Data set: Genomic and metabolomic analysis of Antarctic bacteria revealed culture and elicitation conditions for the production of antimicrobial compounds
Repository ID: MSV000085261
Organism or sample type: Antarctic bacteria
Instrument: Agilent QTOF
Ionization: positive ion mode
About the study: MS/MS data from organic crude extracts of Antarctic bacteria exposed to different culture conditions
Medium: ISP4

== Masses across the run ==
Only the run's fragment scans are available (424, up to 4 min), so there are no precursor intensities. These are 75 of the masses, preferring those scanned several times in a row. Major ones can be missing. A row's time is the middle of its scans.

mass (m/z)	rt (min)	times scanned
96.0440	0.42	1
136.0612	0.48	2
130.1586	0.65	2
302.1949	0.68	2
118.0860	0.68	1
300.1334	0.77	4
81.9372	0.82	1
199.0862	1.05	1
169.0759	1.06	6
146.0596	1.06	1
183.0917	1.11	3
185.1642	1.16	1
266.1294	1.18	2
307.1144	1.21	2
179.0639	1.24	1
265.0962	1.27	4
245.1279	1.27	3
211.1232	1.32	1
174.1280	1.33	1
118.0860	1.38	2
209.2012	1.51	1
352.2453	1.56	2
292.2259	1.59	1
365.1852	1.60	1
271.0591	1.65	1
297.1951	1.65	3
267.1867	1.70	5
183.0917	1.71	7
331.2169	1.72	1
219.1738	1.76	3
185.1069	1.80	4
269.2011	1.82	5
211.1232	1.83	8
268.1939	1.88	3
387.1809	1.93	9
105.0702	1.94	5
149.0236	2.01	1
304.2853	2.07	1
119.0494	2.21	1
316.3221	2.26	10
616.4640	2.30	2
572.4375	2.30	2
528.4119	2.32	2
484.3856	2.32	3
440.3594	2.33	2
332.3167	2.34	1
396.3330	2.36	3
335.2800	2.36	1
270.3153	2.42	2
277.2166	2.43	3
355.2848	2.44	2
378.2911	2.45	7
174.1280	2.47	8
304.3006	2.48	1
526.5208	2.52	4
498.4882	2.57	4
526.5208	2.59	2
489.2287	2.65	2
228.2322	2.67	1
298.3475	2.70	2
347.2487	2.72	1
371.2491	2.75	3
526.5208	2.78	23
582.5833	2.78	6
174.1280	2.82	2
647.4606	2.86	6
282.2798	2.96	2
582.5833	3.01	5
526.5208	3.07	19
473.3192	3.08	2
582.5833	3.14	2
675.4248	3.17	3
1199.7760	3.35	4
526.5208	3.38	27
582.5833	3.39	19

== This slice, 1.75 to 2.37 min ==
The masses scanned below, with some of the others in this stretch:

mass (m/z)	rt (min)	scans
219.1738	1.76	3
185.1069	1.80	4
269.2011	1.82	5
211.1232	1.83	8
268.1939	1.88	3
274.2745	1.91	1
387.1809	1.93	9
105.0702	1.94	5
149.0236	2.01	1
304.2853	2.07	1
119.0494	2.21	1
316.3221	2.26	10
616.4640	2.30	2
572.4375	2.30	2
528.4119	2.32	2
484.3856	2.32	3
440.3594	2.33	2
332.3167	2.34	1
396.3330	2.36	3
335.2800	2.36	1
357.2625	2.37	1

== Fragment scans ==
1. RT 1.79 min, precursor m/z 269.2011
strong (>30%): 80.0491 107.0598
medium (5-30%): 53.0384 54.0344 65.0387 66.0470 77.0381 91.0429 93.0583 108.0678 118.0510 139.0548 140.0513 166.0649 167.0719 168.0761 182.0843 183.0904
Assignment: Tentative: 6PPD (C18H24N2, [M+H]+), CC(C)CC(C)Nc1ccc(Nc2ccccc2)cc1, or a close isomer.
Fragment ions:
  53.0384 C4H5+
  65.0387 C5H5+
  80.0491 C5H6N+
  107.0598 C6H7N2+
  139.0548 C11H7+

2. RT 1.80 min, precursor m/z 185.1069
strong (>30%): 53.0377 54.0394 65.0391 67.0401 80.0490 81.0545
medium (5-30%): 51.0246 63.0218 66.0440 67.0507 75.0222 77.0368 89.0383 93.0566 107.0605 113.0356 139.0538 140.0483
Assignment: C12H13N2+; most likely C12H12N2 as [M+H]+. No structure assigned.
Fragment ions:
  53.0377 C4H5+
  63.0218 C5H3+
  65.0391 C5H5+
  77.0368 C6H5+
  80.0490 C5H6N+
  89.0383 C7H5+ (loss of C5H8N2)
  107.0605 C6H7N2+ (loss of C6H6)
  139.0538 C11H7+ (loss of CH6N2)
  140.0483 C10H6N+ (loss of C2H7N)

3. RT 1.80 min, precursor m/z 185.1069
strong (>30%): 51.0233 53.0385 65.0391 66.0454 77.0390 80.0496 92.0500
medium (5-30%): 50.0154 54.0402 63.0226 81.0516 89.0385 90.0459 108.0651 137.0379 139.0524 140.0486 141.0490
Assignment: C12H13N2+; most likely C12H12N2 as [M+H]+. No structure assigned.
Fragment ions:
  51.0233 C4H3+
  53.0385 C4H5+
  63.0226 C5H3+
  65.0391 C5H5+
  77.0390 C6H5+
  80.0496 C5H6N+
  89.0385 C7H5+ (loss of C5H8N2)
  92.0500 C6H6N+ (loss of C6H7N)
  139.0524 C11H7+ (loss of CH6N2)
  140.0486 C10H6N+ (loss of C2H7N)

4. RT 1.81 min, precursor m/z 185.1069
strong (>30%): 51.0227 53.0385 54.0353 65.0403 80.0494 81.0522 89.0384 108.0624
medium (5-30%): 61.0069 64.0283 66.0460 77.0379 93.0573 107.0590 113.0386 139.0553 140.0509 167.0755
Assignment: C12H13N2+; most likely C12H12N2 as [M+H]+. No structure assigned.
Fragment ions:
  51.0227 C4H3+
  53.0385 C4H5+
  54.0353 C3H4N+
  77.0379 C6H5+
  80.0494 C5H6N+
  89.0384 C7H5+ (loss of C5H8N2)
  107.0590 C6H7N2+ (loss of C6H6)
  113.0386 C9H5+ (loss of C3H8N2)
  139.0553 C11H7+ (loss of CH6N2)

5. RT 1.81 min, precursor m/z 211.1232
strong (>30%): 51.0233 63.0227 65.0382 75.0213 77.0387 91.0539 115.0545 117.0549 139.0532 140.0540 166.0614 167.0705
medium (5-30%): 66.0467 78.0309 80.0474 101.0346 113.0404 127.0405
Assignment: Composition C14H15N2+; not identified further.
Fragment ions:
  51.0233 C4H3+
  63.0227 C5H3+
  65.0382 C5H5+
  77.0387 C6H5+
  91.0539 C7H7+
  115.0545 C9H7+ (loss of C5H8N2)
  139.0532 C11H7+ (loss of C3H8N2)

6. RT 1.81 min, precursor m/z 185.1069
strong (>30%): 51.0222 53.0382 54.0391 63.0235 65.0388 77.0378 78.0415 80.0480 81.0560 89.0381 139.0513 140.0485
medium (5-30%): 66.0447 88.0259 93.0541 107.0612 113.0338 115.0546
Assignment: C12H13N2+; most likely C12H12N2 as [M+H]+. No structure assigned.
Fragment ions:
  51.0222 C4H3+
  53.0382 C4H5+
  63.0235 C5H3+
  65.0388 C5H5+
  77.0378 C6H5+
  80.0480 C5H6N+
  89.0381 C7H5+ (loss of C5H8N2)
  107.0612 C6H7N2+ (loss of C6H6)
  115.0546 C9H7+ (loss of C3H6N2)
  140.0485 C10H6N+ (loss of C2H7N)

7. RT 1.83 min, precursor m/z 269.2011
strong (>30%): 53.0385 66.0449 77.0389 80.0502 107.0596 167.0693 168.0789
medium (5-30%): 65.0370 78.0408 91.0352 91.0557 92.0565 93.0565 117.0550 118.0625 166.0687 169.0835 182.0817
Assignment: C18H25N2+; most likely C18H24N2 as [M+H]+. No structure assigned. Likely class: Organonitrogen compounds.
Fragment ions:
  53.0385 C4H5+
  65.0370 C5H5+
  77.0389 C6H5+
  80.0502 C5H6N+
  107.0596 C6H7N2+
  168.0789 C12H10N+

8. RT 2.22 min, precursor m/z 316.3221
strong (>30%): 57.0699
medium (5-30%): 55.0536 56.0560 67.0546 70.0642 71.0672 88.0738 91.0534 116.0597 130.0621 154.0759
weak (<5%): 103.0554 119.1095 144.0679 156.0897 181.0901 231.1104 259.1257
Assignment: Composition C19H42NO2+; not identified further.
Fragment ions:
  55.0536 C4H7+
  57.0699 C4H9+
  67.0546 C5H7+

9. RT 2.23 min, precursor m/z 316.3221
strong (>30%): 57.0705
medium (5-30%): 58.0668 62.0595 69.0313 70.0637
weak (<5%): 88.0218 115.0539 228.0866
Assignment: Composition C19H42NO2+; not identified further.
Structure candidates for C19H41NO2 [M+H]+, most likely first:
  2-[2-hydroxyethyl(pentadecyl)amino]ethanol, CCCCCCCCCCCCCCCN(CCO)CCO (0.26)
  not listed (0.74)
Fragment ions:
  57.0705 C4H9+
  62.0595 C2H8NO+
  70.0637 C4H8N+

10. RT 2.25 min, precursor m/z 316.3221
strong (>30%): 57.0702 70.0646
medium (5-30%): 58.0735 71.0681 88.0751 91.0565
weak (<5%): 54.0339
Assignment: Composition C19H42NO2+; not identified further.
Fragment ions:
  57.0702 C4H9+
  70.0646 C4H8N+
  88.0751 C4H10NO+

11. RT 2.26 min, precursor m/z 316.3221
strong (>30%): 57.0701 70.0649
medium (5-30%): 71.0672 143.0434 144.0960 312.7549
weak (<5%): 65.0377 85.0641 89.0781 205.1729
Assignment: Composition C19H42NO2+; not identified further.
Fragment ions:
  57.0701 C4H9+
  70.0649 C4H8N+

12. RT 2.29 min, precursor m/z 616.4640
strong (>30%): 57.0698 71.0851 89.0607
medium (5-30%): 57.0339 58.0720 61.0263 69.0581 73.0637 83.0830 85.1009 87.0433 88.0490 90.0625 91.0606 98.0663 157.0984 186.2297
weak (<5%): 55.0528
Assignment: C30H66NO11+; most likely C30H62O11 as [M+NH4]+. No structure assigned. Likely class: Organooxygen compounds.
Structure candidates for C30H62O11 [M+NH4]+, most likely first:
  CCCCCCCCCCOCCOCCOCCOCCOCCOCCOCCOCCOCCOCCO (0.49)
  not listed (0.51)
Fragment ions:
  55.0528 C4H7+
  57.0339 C3H5O+
  57.0698 C4H9+
  71.0851 C5H11+
  73.0637 C4H9O+
  85.1009 C6H13+
  87.0433 C4H7O2+
  89.0607 C4H9O2+

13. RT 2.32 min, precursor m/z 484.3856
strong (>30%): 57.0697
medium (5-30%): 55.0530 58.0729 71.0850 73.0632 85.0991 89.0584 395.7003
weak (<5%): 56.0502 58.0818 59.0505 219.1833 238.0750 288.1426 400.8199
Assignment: C24H54NO8+; most likely C24H50O8 as [M+NH4]+. No structure assigned. Likely class: Organooxygen compounds.
Structure candidates for C24H50O8 [M+NH4]+, most likely first:
  CCCCCCCCCCOCCOCCOCCOCCOCCOCCOCCO (0.50)
  CC(C)CCCCCCCOCCOCCOCCOCCOCCOCCOCCO (0.05)
  CCCCCCCCOCCOCCOCCOCCOCCOCCOCCOCC (0.04)
  not listed (0.41)
Fragment ions:
  55.0530 C4H7+
  57.0697 C4H9+
  59.0505 C3H7O+
  71.0850 C5H11+
  73.0632 C4H9O+
  89.0584 C4H9O2+

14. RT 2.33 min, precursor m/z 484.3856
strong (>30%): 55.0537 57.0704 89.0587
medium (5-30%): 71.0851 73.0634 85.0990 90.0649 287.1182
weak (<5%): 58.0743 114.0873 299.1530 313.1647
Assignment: C24H54NO8+; most likely C24H50O8 as [M+NH4]+. No structure assigned. Likely class: Organooxygen compounds.
Structure candidates for C24H50O8 [M+NH4]+, most likely first:
  CCCCCCCCCCOCCOCCOCCOCCOCCOCCOCCO (0.50)
  CC(C)CCCCCCCOCCOCCOCCOCCOCCOCCOCCO (0.05)
  CCCCCCCCOCCOCCOCCOCCOCCOCCOCCOCC (0.04)
  not listed (0.41)
Fragment ions:
  55.0537 C4H7+
  57.0704 C4H9+
  71.0851 C5H11+
  73.0634 C4H9O+
  89.0587 C4H9O2+

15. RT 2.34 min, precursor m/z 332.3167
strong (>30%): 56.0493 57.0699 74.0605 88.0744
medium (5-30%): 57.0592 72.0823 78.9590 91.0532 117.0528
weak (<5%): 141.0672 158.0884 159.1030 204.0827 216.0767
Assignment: Composition C19H42NO3+; not identified further. Likely class: Organonitrogen compounds.
Structure candidates for C19H41NO3 [M+H]+, most likely first:
  CCCCCCCCCCCCCCC[N+]([O-])(CCO)CCO (in silico) (0.13)
  2-[3-dodecoxypropyl(2-hydroxyethyl)amino]ethanol, CCCCCCCCCCCCOCCCN(CCO)CCO (0.04)
  CCCCCCCCCCCCCCOCN(CCO)CCO (in silico) (0.03)
  not listed (0.80)
Fragment ions:
  56.0493 C3H6N+
  57.0699 C4H9+
  74.0605 C3H8NO+
  88.0744 C4H10NO+
  91.0532 C7H7+
  117.0528 C5H9O3+

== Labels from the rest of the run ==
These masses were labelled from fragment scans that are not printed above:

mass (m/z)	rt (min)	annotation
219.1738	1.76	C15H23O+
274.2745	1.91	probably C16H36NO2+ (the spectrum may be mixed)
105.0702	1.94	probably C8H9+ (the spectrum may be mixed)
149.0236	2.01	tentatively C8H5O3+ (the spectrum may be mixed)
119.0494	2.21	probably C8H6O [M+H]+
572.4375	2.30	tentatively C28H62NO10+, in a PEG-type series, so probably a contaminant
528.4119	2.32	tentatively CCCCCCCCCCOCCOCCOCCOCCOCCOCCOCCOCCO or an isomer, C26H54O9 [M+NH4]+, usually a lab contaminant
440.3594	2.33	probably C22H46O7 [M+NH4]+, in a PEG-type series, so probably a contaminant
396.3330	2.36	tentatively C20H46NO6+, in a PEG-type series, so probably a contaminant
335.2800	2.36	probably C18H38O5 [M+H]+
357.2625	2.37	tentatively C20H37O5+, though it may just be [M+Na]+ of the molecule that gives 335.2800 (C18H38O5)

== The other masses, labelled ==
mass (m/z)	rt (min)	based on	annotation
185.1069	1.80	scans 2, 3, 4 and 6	probably C12H12N2 [M+H]+
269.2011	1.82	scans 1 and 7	tentatively 6PPD or an isomer, C18H24N2 [M+H]+, usually a lab contaminant
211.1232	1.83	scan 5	C14H15N2+
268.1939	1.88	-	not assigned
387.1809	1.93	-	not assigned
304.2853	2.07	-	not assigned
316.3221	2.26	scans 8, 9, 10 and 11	C19H42NO2+
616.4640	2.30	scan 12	probably C30H62O11 [M+NH4]+, in a PEG-type series, so probably a contaminant
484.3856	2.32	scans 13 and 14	probably C24H50O8 [M+NH4]+, in a PEG-type series, so probably a contaminant
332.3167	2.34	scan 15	C19H42NO3+